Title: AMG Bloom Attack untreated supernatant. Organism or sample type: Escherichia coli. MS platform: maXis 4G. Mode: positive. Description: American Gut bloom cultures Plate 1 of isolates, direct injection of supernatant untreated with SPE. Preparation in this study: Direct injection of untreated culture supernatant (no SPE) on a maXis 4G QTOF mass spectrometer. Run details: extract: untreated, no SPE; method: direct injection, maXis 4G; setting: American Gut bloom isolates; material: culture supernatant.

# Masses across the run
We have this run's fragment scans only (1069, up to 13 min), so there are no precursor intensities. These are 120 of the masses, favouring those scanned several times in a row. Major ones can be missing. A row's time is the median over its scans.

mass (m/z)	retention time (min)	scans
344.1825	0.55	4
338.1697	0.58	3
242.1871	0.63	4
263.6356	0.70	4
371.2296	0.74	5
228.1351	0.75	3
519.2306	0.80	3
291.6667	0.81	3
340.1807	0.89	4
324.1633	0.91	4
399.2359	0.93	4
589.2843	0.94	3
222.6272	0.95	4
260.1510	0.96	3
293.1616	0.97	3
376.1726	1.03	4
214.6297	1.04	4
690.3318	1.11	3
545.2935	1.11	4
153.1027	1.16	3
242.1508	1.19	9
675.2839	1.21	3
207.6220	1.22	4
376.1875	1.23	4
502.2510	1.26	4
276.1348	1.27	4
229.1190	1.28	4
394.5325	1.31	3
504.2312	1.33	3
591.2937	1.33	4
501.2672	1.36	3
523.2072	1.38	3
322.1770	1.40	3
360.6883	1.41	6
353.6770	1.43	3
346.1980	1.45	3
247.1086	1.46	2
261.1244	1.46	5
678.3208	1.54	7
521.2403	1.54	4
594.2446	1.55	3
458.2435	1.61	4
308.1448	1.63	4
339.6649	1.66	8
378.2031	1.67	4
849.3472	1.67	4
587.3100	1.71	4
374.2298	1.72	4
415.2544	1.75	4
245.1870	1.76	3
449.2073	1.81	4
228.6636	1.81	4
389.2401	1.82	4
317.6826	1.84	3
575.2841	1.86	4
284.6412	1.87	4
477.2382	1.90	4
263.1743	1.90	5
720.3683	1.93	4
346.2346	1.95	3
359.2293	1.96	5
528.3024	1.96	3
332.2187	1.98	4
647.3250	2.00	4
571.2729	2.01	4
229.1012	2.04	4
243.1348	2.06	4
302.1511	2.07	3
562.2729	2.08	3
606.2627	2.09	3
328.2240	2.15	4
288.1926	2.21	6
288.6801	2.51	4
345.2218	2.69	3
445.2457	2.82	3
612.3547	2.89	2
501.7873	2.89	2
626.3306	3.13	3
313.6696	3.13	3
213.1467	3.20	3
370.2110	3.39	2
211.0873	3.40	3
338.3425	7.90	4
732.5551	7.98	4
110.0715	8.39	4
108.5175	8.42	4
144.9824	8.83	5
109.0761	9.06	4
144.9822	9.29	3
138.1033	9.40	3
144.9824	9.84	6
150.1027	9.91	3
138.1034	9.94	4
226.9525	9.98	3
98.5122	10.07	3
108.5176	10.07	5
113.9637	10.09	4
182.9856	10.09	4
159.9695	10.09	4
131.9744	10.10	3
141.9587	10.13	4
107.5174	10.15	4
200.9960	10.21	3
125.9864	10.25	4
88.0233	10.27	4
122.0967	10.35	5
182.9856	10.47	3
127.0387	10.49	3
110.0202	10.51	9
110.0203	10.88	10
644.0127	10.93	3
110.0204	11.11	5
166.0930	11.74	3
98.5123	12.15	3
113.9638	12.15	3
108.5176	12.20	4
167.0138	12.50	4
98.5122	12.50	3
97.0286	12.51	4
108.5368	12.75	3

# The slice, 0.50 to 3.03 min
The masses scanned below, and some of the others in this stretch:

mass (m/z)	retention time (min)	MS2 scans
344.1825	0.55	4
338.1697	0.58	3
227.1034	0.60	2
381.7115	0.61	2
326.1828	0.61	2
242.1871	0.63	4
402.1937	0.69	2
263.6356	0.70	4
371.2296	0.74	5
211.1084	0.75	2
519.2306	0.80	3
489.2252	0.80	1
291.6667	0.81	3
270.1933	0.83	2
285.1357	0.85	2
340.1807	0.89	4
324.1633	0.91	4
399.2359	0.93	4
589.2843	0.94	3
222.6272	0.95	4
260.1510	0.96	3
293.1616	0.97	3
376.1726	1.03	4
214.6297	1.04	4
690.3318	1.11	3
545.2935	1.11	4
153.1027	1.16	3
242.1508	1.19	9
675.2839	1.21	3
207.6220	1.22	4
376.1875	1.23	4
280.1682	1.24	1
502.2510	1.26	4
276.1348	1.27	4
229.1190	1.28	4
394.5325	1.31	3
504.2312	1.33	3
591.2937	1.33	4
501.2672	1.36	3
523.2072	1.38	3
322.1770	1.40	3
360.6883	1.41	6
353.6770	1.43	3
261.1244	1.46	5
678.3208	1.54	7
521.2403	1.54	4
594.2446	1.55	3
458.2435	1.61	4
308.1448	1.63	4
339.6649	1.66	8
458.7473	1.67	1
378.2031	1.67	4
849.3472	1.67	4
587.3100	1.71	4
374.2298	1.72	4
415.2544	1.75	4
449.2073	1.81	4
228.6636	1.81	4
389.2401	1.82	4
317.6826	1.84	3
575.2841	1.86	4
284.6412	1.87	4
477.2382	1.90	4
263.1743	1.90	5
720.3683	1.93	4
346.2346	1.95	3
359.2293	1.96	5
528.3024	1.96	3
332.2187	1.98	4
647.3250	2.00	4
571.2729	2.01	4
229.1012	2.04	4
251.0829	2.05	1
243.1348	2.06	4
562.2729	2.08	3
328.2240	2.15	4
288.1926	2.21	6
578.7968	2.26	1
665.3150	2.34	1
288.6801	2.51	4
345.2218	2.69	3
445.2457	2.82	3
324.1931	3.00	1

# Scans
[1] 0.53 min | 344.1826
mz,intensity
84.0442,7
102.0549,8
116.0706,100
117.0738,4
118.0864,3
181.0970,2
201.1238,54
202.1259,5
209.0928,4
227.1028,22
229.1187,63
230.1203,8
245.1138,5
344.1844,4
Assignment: Tentatively Val-Glu-Pro, CC(C)C(N)C(=O)NC(CCC(=O)O)C(=O)N1CCCC1C(=O)O or a related isomer (C15H25N3O6, [M+H]+). Class: Carboxylic acids and derivatives.
Assigned peaks:
- 84.0442 C4H6NO+
- 102.0549 C4H8NO2+
- 116.0706 C5H10NO2+
- 201.1238 C9H17N2O3+
- 209.0928 C10H13N2O3+
- 227.1028 C10H15N2O4+
- 229.1187 C10H17N2O4+
- 245.1138 C10H17N2O5+ loss of C5H9NO
- 344.1844 precursor

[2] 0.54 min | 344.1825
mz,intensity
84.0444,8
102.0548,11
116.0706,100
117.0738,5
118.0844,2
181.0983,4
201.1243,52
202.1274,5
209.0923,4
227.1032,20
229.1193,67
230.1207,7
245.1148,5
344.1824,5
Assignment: Tentatively Val-Glu-Pro, CC(C)C(N)C(=O)NC(CCC(=O)O)C(=O)N1CCCC1C(=O)O or a related isomer (C15H25N3O6, [M+H]+). Class: Carboxylic acids and derivatives.
Assigned peaks:
- 84.0444 C4H6NO+
- 102.0548 C4H8NO2+
- 116.0706 C5H10NO2+
- 201.1243 C9H17N2O3+
- 209.0923 C10H13N2O3+
- 227.1032 C10H15N2O4+
- 229.1193 C10H17N2O4+
- 245.1148 C10H17N2O5+ loss of C5H9NO
- 344.1824 precursor

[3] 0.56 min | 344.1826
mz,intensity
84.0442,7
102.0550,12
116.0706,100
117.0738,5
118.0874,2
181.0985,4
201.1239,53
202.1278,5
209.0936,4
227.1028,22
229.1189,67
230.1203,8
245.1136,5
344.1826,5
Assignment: Tentatively Val-Glu-Pro, CC(C)C(N)C(=O)NC(CCC(=O)O)C(=O)N1CCCC1C(=O)O or a related isomer (C15H25N3O6, [M+H]+). Class: Carboxylic acids and derivatives.
Assigned peaks:
- 84.0442 C4H6NO+
- 102.0550 C4H8NO2+
- 116.0706 C5H10NO2+
- 181.0985 C9H13N2O2+
- 201.1239 C9H17N2O3+
- 227.1028 C10H15N2O4+
- 229.1189 C10H17N2O4+
- 245.1136 C10H17N2O5+ loss of C5H9NO
- 344.1826 precursor

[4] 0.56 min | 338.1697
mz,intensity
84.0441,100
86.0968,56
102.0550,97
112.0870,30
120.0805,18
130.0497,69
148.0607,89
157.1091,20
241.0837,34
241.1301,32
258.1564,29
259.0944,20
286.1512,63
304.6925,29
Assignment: Small ions: 130.0497 C5H8NO3+, 120.0805 C8H10N+, 102.0550 C4H8NO2+, 86.0968 C5H12N+, 84.0441 C4H6NO+. Commonly read as 120.0805 (phenylalanine immonium), 86.0968 (leucine or isoleucine immonium), 84.0441 (glutamate or glutamine fragment), though other structures fit.

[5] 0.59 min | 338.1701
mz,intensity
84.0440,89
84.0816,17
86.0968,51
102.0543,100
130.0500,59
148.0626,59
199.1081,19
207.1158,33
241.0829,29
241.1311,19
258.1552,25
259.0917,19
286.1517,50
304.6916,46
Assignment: Small ions: 130.0500 C5H8NO3+, 102.0543 C4H8NO2+, 86.0968 C5H12N+, 84.0816 C5H10N+, 84.0440 C4H6NO+. Commonly read as 86.0968 (leucine or isoleucine immonium), 84.0816 (lysine or pipecolate immonium), 84.0440 (glutamate or glutamine fragment), though other structures fit.

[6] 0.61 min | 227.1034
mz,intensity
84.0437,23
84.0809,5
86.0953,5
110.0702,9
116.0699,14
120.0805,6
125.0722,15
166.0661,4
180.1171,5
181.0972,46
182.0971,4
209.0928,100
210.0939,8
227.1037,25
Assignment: Tentatively Cyclo(Pro-Glu), O=C(O)CCC1NC(=O)C2CCCN2C1=O or a related isomer (C10H14N2O4, [M+H]+). A better scan would help confirm this.
Assigned peaks:
- 84.0437 C4H6NO+
- 84.0809 C5H10N+
- 116.0699 C5H10NO2+
- 120.0805 C8H10N+
- 181.0972 C9H13N2O2+ loss of CH2O2
- 209.0928 C10H13N2O3+ loss of H2O
- 227.1037 precursor

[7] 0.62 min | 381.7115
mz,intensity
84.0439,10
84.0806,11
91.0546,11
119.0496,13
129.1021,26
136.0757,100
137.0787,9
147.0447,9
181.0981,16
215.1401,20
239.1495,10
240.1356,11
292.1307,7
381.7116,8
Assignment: Small ions: 91.0546 C7H7+, 84.0806 C5H10N+, 84.0439 C4H6NO+.

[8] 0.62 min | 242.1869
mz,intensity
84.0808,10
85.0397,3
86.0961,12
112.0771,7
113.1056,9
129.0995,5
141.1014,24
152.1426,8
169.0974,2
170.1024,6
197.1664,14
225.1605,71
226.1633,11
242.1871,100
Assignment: C12H24N3O2+; most likely C12H23N3O2 as [M+H]+. No structure assigned.
Candidates for C12H23N3O2 [M+H]+, with the chance of each:
- 3-(4-aminobutyl)-6-(2-methylpropyl)piperazine-2,5-dione, CC(C)CC1NC(=O)C(CCCCN)NC1=O, p=0.40
- 3-(4-aminobutyl)-6-[(2S)-butan-2-yl]piperazine-2,5-dione, CCC(C)C1NC(=O)C(CCCCN)NC1=O (in silico), p=0.10
- other, p=0.50
Assigned peaks:
- 84.0808 C5H10N+
- 85.0397 C3H5N2O+
- 86.0961 C5H12N+
- 141.1014 C7H13N2O+
- 152.1426 C10H18N+ loss of C2H6N2O2
- 225.1605 C12H21N2O2+ loss of NH3
- 242.1871 precursor

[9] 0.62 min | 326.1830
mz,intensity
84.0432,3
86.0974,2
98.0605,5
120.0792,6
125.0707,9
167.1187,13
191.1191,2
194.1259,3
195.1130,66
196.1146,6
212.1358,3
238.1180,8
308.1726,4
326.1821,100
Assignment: C14H24N5O4+; most likely C14H23N5O4 as [M+H]+. No structure assigned. Class: Carboxylic acids and derivatives.
Assigned peaks:
- 98.0605 C5H8NO+
- 125.0707 C6H9N2O+
- 167.1187 C9H15N2O+
- 194.1259 C5H16N5O3+
- 195.1130 C10H15N2O2+
- 212.1358 C5H18N5O4+
- 238.1180 C11H16N3O3+ loss of C3H8N2O
- 308.1726 C14H22N5O3+ loss of H2O

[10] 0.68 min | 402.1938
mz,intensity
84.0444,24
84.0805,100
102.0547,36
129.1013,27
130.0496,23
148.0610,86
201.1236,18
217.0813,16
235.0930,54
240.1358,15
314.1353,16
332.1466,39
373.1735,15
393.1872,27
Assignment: Small ions: 130.0496 C5H8NO3+, 102.0547 C4H8NO2+, 84.0805 C5H10N+, 84.0444 C4H6NO+. Commonly read as 84.0805 (lysine or pipecolate immonium), 84.0444 (glutamate or glutamine fragment), though other structures fit.

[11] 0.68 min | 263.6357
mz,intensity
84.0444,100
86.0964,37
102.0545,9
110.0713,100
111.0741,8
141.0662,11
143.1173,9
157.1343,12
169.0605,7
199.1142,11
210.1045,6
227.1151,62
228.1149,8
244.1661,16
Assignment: Unassigned.

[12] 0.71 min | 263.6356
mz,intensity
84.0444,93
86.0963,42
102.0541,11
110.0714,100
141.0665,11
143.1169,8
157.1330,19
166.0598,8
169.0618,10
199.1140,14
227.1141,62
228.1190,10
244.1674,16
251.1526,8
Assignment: No annotation.

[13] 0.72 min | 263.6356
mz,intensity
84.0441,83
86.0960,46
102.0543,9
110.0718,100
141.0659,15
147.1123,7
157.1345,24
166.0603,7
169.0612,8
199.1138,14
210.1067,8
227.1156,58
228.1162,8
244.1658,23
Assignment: Unassigned.

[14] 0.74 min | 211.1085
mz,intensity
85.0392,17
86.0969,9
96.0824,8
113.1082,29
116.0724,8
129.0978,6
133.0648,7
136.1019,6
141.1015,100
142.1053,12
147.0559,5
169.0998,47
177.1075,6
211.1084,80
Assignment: Ion formula probably C10H15N2O3+. Class: Carboxylic acids and derivatives. May be an in-source fragment.
Assigned peaks:
- 85.0392 C3H5N2O+
- 86.0969 C5H12N+
- 113.1082 C6H13N2+ loss of C4H2O3
- 133.0648 C9H9O+ loss of CH6N2O2
- 141.1015 C7H13N2O+ loss of C3H2O2
- 147.0559 C8H7N2O+
- 211.1084 precursor

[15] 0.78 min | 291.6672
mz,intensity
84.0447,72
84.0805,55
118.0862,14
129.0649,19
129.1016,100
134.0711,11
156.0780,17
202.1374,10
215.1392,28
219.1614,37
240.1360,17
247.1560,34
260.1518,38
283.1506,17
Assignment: Small ions: 84.0805 C5H10N+, 84.0447 C4H6NO+. Commonly read as 84.0805 (lysine or pipecolate immonium), 84.0447 (glutamate or glutamine fragment), though other structures fit.

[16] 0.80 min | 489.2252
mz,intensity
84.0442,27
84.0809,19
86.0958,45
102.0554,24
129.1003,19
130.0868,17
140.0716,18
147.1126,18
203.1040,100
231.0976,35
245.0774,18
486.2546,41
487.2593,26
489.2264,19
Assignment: Small ions: 147.1126 C6H15N2O2+, 140.0716 C7H10NO2+, 130.0868 C6H12NO2+, 102.0554 C4H8NO2+, 86.0958 C5H12N+, 84.0809 C5H10N+, 84.0442 C4H6NO+. Commonly read as 86.0958 (leucine or isoleucine immonium), 84.0809 (lysine or pipecolate immonium), 84.0442 (glutamate or glutamine fragment), though other structures fit.

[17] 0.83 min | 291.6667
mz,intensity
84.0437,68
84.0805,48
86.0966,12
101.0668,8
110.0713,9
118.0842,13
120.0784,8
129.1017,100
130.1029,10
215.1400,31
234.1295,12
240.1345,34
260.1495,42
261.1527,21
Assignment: Small ions: 86.0966 C5H12N+, 84.0805 C5H10N+. Commonly read as 84.0805 (lysine or pipecolate immonium), though other structures fit.

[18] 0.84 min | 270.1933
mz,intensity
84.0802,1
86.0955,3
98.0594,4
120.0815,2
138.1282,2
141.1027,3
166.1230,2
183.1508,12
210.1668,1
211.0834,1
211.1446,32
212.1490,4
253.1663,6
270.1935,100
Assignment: Tentatively cyclo(L-Leu-Arg), CC(C)CC1NC(=O)C(CCCNC(=N)N)NC1=O or a related isomer (C12H23N5O2, [M+H]+). Class: Carboxylic acids and derivatives.
Candidates for C12H23N5O2 [M+H]+, with the chance of each:
- cyclo(L-Leu-Arg), CC(C)CC1NC(=O)C(CCCNC(=N)N)NC1=O, p=0.44
- CCC(C)C1NC(=O)C(CCCNC(=N)N)NC1=O (in silico), p=0.07
- other, p=0.49
Assigned peaks:
- 84.0802 C5H10N+
- 86.0955 C5H12N+
- 98.0594 C5H8NO+
- 120.0815 C8H10N+
- 138.1282 C9H16N+
- 141.1027 C7H13N2O+
- 166.1230 C10H16NO+
- 211.1446 C11H19N2O2+ loss of CH5N3
- 253.1663 C12H21N4O2+ loss of NH3
- 270.1935 precursor

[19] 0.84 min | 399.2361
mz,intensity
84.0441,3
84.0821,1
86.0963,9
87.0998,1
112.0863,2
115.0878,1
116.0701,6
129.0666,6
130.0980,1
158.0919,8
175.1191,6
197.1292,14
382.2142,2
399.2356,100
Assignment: C17H31N6O5+; most likely C17H30N6O5 as [M+H]+. No structure assigned. Class: Polypeptides.
Candidates for C17H30N6O5 [M+H]+, with the chance of each:
- CC(C)CC(NC(=O)C1CCC(=O)N1)C(=O)NC(CCCN=C(N)N)C(=O)O, p=0.13
- Pyroglutamylisoleucylarginine, CCC(C)C(NC(=O)C1CCC(=O)N1)C(=O)NC(CCCN=C(N)N)C(=O)O, p=0.08
- other, p=0.79
Assigned peaks:
- 84.0441 C4H6NO+
- 86.0963 C5H12N+
- 112.0863 C5H10N3+
- 116.0701 C5H10NO2+
- 129.0666 C5H9N2O2+
- 130.0980 C5H12N3O+
- 158.0919 C6H12N3O2+
- 175.1191 C6H15N4O2+
- 197.1292 C10H17N2O2+
- 399.2356 precursor

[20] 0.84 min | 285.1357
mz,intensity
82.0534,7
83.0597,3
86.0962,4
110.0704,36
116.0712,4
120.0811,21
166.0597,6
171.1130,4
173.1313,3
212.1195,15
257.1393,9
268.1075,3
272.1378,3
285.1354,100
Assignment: Tentatively CYCLO(-HIS-PHE), O=C1NC(Cc2cnc[nH]2)C(=O)NC1Cc1ccccc1 or a related isomer (C15H16N4O2, [M+H]+). Class: Carboxylic acids and derivatives.
Assigned peaks:
- 83.0597 C4H7N2+
- 86.0962 C5H12N+
- 110.0704 C5H8N3+
- 116.0712 C5H10NO2+
- 120.0811 C8H10N+
- 257.1393 C14H17N4O+ loss of CO
- 268.1075 C15H14N3O2+ loss of NH3
- 285.1354 precursor

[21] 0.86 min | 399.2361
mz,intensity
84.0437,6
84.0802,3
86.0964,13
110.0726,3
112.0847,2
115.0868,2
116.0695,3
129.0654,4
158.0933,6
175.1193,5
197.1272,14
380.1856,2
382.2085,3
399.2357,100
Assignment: C17H31N6O5+; most likely C17H30N6O5 as [M+H]+. No structure assigned. Class: Polypeptides.
Candidates for C17H30N6O5 [M+H]+, with the chance of each:
- CC(C)CC(NC(=O)C1CCC(=O)N1)C(=O)NC(CCCN=C(N)N)C(=O)O, p=0.13
- Pyroglutamylisoleucylarginine, CCC(C)C(NC(=O)C1CCC(=O)N1)C(=O)NC(CCCN=C(N)N)C(=O)O, p=0.08
- other, p=0.79
Assigned peaks:
- 84.0437 C4H6NO+
- 84.0802 C5H10N+
- 86.0964 C5H12N+
- 115.0868 C5H11N2O+
- 129.0654 C5H9N2O2+
- 158.0933 C6H12N3O2+
- 175.1193 C6H15N4O2+
- 197.1272 C8H15N5O+•
- 382.2085 C17H28N5O5+ loss of NH3
- 399.2357 precursor

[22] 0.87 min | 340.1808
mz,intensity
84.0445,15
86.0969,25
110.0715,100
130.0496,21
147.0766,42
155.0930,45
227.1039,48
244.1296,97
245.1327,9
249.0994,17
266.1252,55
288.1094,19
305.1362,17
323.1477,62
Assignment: Small ions: 130.0496 C5H8NO3+, 86.0969 C5H12N+, 84.0445 C4H6NO+. Commonly read as 86.0969 (leucine or isoleucine immonium), 84.0445 (glutamate or glutamine fragment), though other structures fit.

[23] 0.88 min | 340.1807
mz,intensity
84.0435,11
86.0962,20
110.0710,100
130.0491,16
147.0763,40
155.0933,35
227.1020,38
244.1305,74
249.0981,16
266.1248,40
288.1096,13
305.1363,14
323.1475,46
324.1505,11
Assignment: Small ions: 147.0763 C5H11N2O3+, 110.0710 C5H8N3+, 86.0962 C5H12N+. Commonly read as 110.0710 (histidine immonium), 86.0962 (leucine or isoleucine immonium), though other structures fit.

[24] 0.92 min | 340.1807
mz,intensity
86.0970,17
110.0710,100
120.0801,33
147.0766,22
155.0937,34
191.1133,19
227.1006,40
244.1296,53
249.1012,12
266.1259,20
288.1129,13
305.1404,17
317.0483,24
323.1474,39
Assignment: Small ions: 120.0801 C8H10N+, 110.0710 C5H8N3+, 86.0970 C5H12N+. Commonly read as 120.0801 (phenylalanine immonium), 110.0710 (histidine immonium), 86.0970 (leucine or isoleucine immonium), though other structures fit.

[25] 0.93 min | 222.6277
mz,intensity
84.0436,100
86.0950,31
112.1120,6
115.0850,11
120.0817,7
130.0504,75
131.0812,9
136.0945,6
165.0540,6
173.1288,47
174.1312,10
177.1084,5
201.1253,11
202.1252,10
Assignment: Not annotated.

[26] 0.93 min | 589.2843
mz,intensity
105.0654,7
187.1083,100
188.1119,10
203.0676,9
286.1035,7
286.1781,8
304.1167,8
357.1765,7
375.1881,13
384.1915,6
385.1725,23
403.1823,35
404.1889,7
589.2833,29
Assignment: C24H41N6O11+; most likely C24H40N6O11 as [M+H]+. No structure assigned.
Assigned peaks:
- 105.0654 C3H9N2O2+
- 187.1083 C8H15N2O3+
- 286.1035 C11H16N3O6+
- 384.1915 C21H26N3O4+
- 403.1823 C16H27N4O8+
- 404.1889 C13H30N3O11+
- 589.2833 precursor

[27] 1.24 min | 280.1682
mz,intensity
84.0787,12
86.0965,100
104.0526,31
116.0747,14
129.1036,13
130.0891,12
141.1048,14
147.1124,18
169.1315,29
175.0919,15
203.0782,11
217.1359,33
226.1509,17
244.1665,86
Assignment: Small ions: 147.1124 C6H15N2O2+, 86.0965 C5H12N+. Commonly read as 86.0965 (leucine or isoleucine immonium), though other structures fit.

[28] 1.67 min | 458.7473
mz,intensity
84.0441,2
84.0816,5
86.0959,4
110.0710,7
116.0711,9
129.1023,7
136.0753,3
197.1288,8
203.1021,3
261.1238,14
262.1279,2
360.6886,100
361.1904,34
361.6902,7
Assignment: Small ions: 116.0711 C5H10NO2+, 110.0710 C5H8N3+.

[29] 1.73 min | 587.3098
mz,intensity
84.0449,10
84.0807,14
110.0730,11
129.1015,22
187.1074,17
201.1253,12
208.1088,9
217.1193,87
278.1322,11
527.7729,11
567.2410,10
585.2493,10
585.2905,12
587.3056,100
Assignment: Small ions: 84.0807 C5H10N+, 84.0449 C4H6NO+. Commonly read as 84.0807 (lysine or pipecolate immonium), though other structures fit.

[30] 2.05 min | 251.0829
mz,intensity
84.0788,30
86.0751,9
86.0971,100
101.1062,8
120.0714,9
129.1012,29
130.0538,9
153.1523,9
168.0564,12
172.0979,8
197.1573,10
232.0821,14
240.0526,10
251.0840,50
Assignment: Tentatively cyclo(methionylpropyl), CSCCC1NC(=O)C2CCCN2C1=O or a related isomer (C10H16N2O2S, [M+Na]+). This ion alone may not settle the call.
Assigned peaks:
- 86.0971 C5H12N+
- 251.0840 precursor

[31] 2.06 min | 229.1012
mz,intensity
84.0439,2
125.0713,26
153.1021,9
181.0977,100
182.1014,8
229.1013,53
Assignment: Appears at about the same time as scan 30, and together they fit one molecule, C10H16N2O2S, as [M+Na]+ there and [M+H]+ here. Tentatively cyclo(methionylpropyl), CSCCC1NC(=O)C2CCCN2C1=O or a related isomer (C10H16N2O2S, [M+H]+).
Assigned peaks:
- 125.0713 C6H9N2O+
- 153.1021 C8H13N2O+ loss of C2H4OS
- 181.0977 C9H13N2O2+ loss of CH4S
- 229.1013 precursor

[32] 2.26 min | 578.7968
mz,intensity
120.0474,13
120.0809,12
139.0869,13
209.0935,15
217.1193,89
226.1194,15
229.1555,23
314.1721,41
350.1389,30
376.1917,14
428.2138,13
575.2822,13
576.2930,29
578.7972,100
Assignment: Small ions: 120.0809 C8H10N+.

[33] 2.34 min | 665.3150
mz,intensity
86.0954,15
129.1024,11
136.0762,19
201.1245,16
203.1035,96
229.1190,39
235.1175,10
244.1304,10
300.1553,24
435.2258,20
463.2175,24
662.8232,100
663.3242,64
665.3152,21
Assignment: C30H45N6O11+; most likely C30H44N6O11 as [M+H]+. No structure assigned. Class: Polypeptides.
Assigned peaks:
- 129.1024 C6H13N2O+
- 136.0762 C8H10NO+
- 201.1245 C9H17N2O3+
- 235.1175 C10H19O6+
- 244.1304 C10H18N3O4+
- 300.1553 C13H22N3O5+
- 665.3152 precursor

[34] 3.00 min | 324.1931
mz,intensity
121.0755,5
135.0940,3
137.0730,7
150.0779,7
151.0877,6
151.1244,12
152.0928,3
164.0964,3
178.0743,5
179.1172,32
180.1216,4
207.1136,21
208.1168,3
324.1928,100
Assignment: C16H26N3O4+; most likely C16H25N3O4 as [M+H]+. No structure assigned. Class: Carboxylic acids and derivatives. A better scan would help confirm this.
Assigned peaks:
- 121.0755 C7H9N2+
- 150.0779 C8H10N2O+•
- 151.0877 C8H11N2O+
- 178.0743 C9H10N2O2+•
- 179.1172 C10H15N2O+
- 207.1136 C11H15N2O2+
- 324.1928 precursor

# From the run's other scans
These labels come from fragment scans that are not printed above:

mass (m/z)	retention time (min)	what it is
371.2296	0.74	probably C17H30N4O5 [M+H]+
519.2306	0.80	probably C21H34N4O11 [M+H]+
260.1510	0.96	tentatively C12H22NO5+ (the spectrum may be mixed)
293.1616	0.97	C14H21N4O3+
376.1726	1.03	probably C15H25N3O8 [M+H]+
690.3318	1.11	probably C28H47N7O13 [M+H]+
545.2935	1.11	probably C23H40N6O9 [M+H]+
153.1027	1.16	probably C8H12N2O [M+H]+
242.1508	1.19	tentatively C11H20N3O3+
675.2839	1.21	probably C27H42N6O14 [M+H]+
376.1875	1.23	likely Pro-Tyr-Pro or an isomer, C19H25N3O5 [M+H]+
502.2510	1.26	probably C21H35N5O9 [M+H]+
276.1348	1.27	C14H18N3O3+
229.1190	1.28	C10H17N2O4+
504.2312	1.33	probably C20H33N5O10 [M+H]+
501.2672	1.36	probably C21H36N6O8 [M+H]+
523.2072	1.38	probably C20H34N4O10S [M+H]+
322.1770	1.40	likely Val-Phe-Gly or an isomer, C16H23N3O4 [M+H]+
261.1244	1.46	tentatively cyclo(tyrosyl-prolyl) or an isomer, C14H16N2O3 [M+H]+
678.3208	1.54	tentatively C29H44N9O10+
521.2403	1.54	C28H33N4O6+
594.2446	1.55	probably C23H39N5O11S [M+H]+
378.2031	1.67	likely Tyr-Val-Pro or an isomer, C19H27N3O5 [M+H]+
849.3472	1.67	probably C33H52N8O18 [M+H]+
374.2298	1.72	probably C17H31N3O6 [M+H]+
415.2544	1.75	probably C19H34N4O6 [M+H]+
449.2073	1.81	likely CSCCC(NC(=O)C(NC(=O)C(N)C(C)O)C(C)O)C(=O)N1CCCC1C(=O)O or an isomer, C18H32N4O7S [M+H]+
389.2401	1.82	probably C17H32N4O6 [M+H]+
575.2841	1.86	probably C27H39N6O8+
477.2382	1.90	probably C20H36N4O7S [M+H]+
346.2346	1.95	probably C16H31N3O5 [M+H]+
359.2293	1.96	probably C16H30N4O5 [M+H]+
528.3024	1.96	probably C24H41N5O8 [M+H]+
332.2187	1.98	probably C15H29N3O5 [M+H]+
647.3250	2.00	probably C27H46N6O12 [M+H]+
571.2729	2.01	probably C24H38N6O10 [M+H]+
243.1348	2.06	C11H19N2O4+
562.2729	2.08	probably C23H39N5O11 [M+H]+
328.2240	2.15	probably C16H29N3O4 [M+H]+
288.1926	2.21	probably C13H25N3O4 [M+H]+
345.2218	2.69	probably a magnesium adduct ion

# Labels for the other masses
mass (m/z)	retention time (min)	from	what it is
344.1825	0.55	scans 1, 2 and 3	tentatively Val-Glu-Pro or an isomer, C15H25N3O6 [M+H]+
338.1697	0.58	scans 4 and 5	unknown
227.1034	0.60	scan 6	tentatively Cyclo(Pro-Glu) or an isomer, C10H14N2O4 [M+H]+
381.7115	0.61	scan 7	unknown
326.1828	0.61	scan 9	probably C14H23N5O4 [M+H]+
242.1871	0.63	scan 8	probably C12H23N3O2 [M+H]+
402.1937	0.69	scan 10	unknown
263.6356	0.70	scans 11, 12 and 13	unknown
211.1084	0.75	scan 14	tentatively C10H15N2O3+
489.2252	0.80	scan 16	unknown
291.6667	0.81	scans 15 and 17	unknown
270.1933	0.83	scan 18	tentatively cyclo(L-Leu-Arg) or an isomer, C12H23N5O2 [M+H]+
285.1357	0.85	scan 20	tentatively CYCLO(-HIS-PHE) or an isomer, C15H16N4O2 [M+H]+
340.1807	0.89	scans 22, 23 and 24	unknown
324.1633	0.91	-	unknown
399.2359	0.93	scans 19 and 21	probably C17H30N6O5 [M+H]+
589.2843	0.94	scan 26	probably C24H40N6O11 [M+H]+
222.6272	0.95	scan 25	unknown
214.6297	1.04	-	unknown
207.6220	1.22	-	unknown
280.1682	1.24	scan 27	unknown
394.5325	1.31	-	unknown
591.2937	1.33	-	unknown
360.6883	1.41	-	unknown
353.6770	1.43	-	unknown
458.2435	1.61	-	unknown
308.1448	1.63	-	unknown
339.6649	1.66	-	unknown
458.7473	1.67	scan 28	unknown
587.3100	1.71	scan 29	unknown
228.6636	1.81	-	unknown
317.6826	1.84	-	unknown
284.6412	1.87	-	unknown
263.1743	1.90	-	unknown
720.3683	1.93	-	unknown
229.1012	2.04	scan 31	tentatively cyclo(methionylpropyl) or an isomer, C10H16N2O2S [M+H]+
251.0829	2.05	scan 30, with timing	probably [M+Na]+ of the molecule that gives 229.1012 (tentatively cyclo(methionylpropyl) or an isomer)
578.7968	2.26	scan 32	unknown
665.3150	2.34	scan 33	probably C30H44N6O11 [M+H]+
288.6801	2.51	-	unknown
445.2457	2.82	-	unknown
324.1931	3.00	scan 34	probably C16H25N3O4 [M+H]+

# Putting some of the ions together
- At 2.04 min, 2 masses probably come from one molecule, tentatively cyclo(methionylpropyl) or an isomer (C10H16N2O2S): 229.1012 [M+H]+ and 251.0829 [M+Na]+.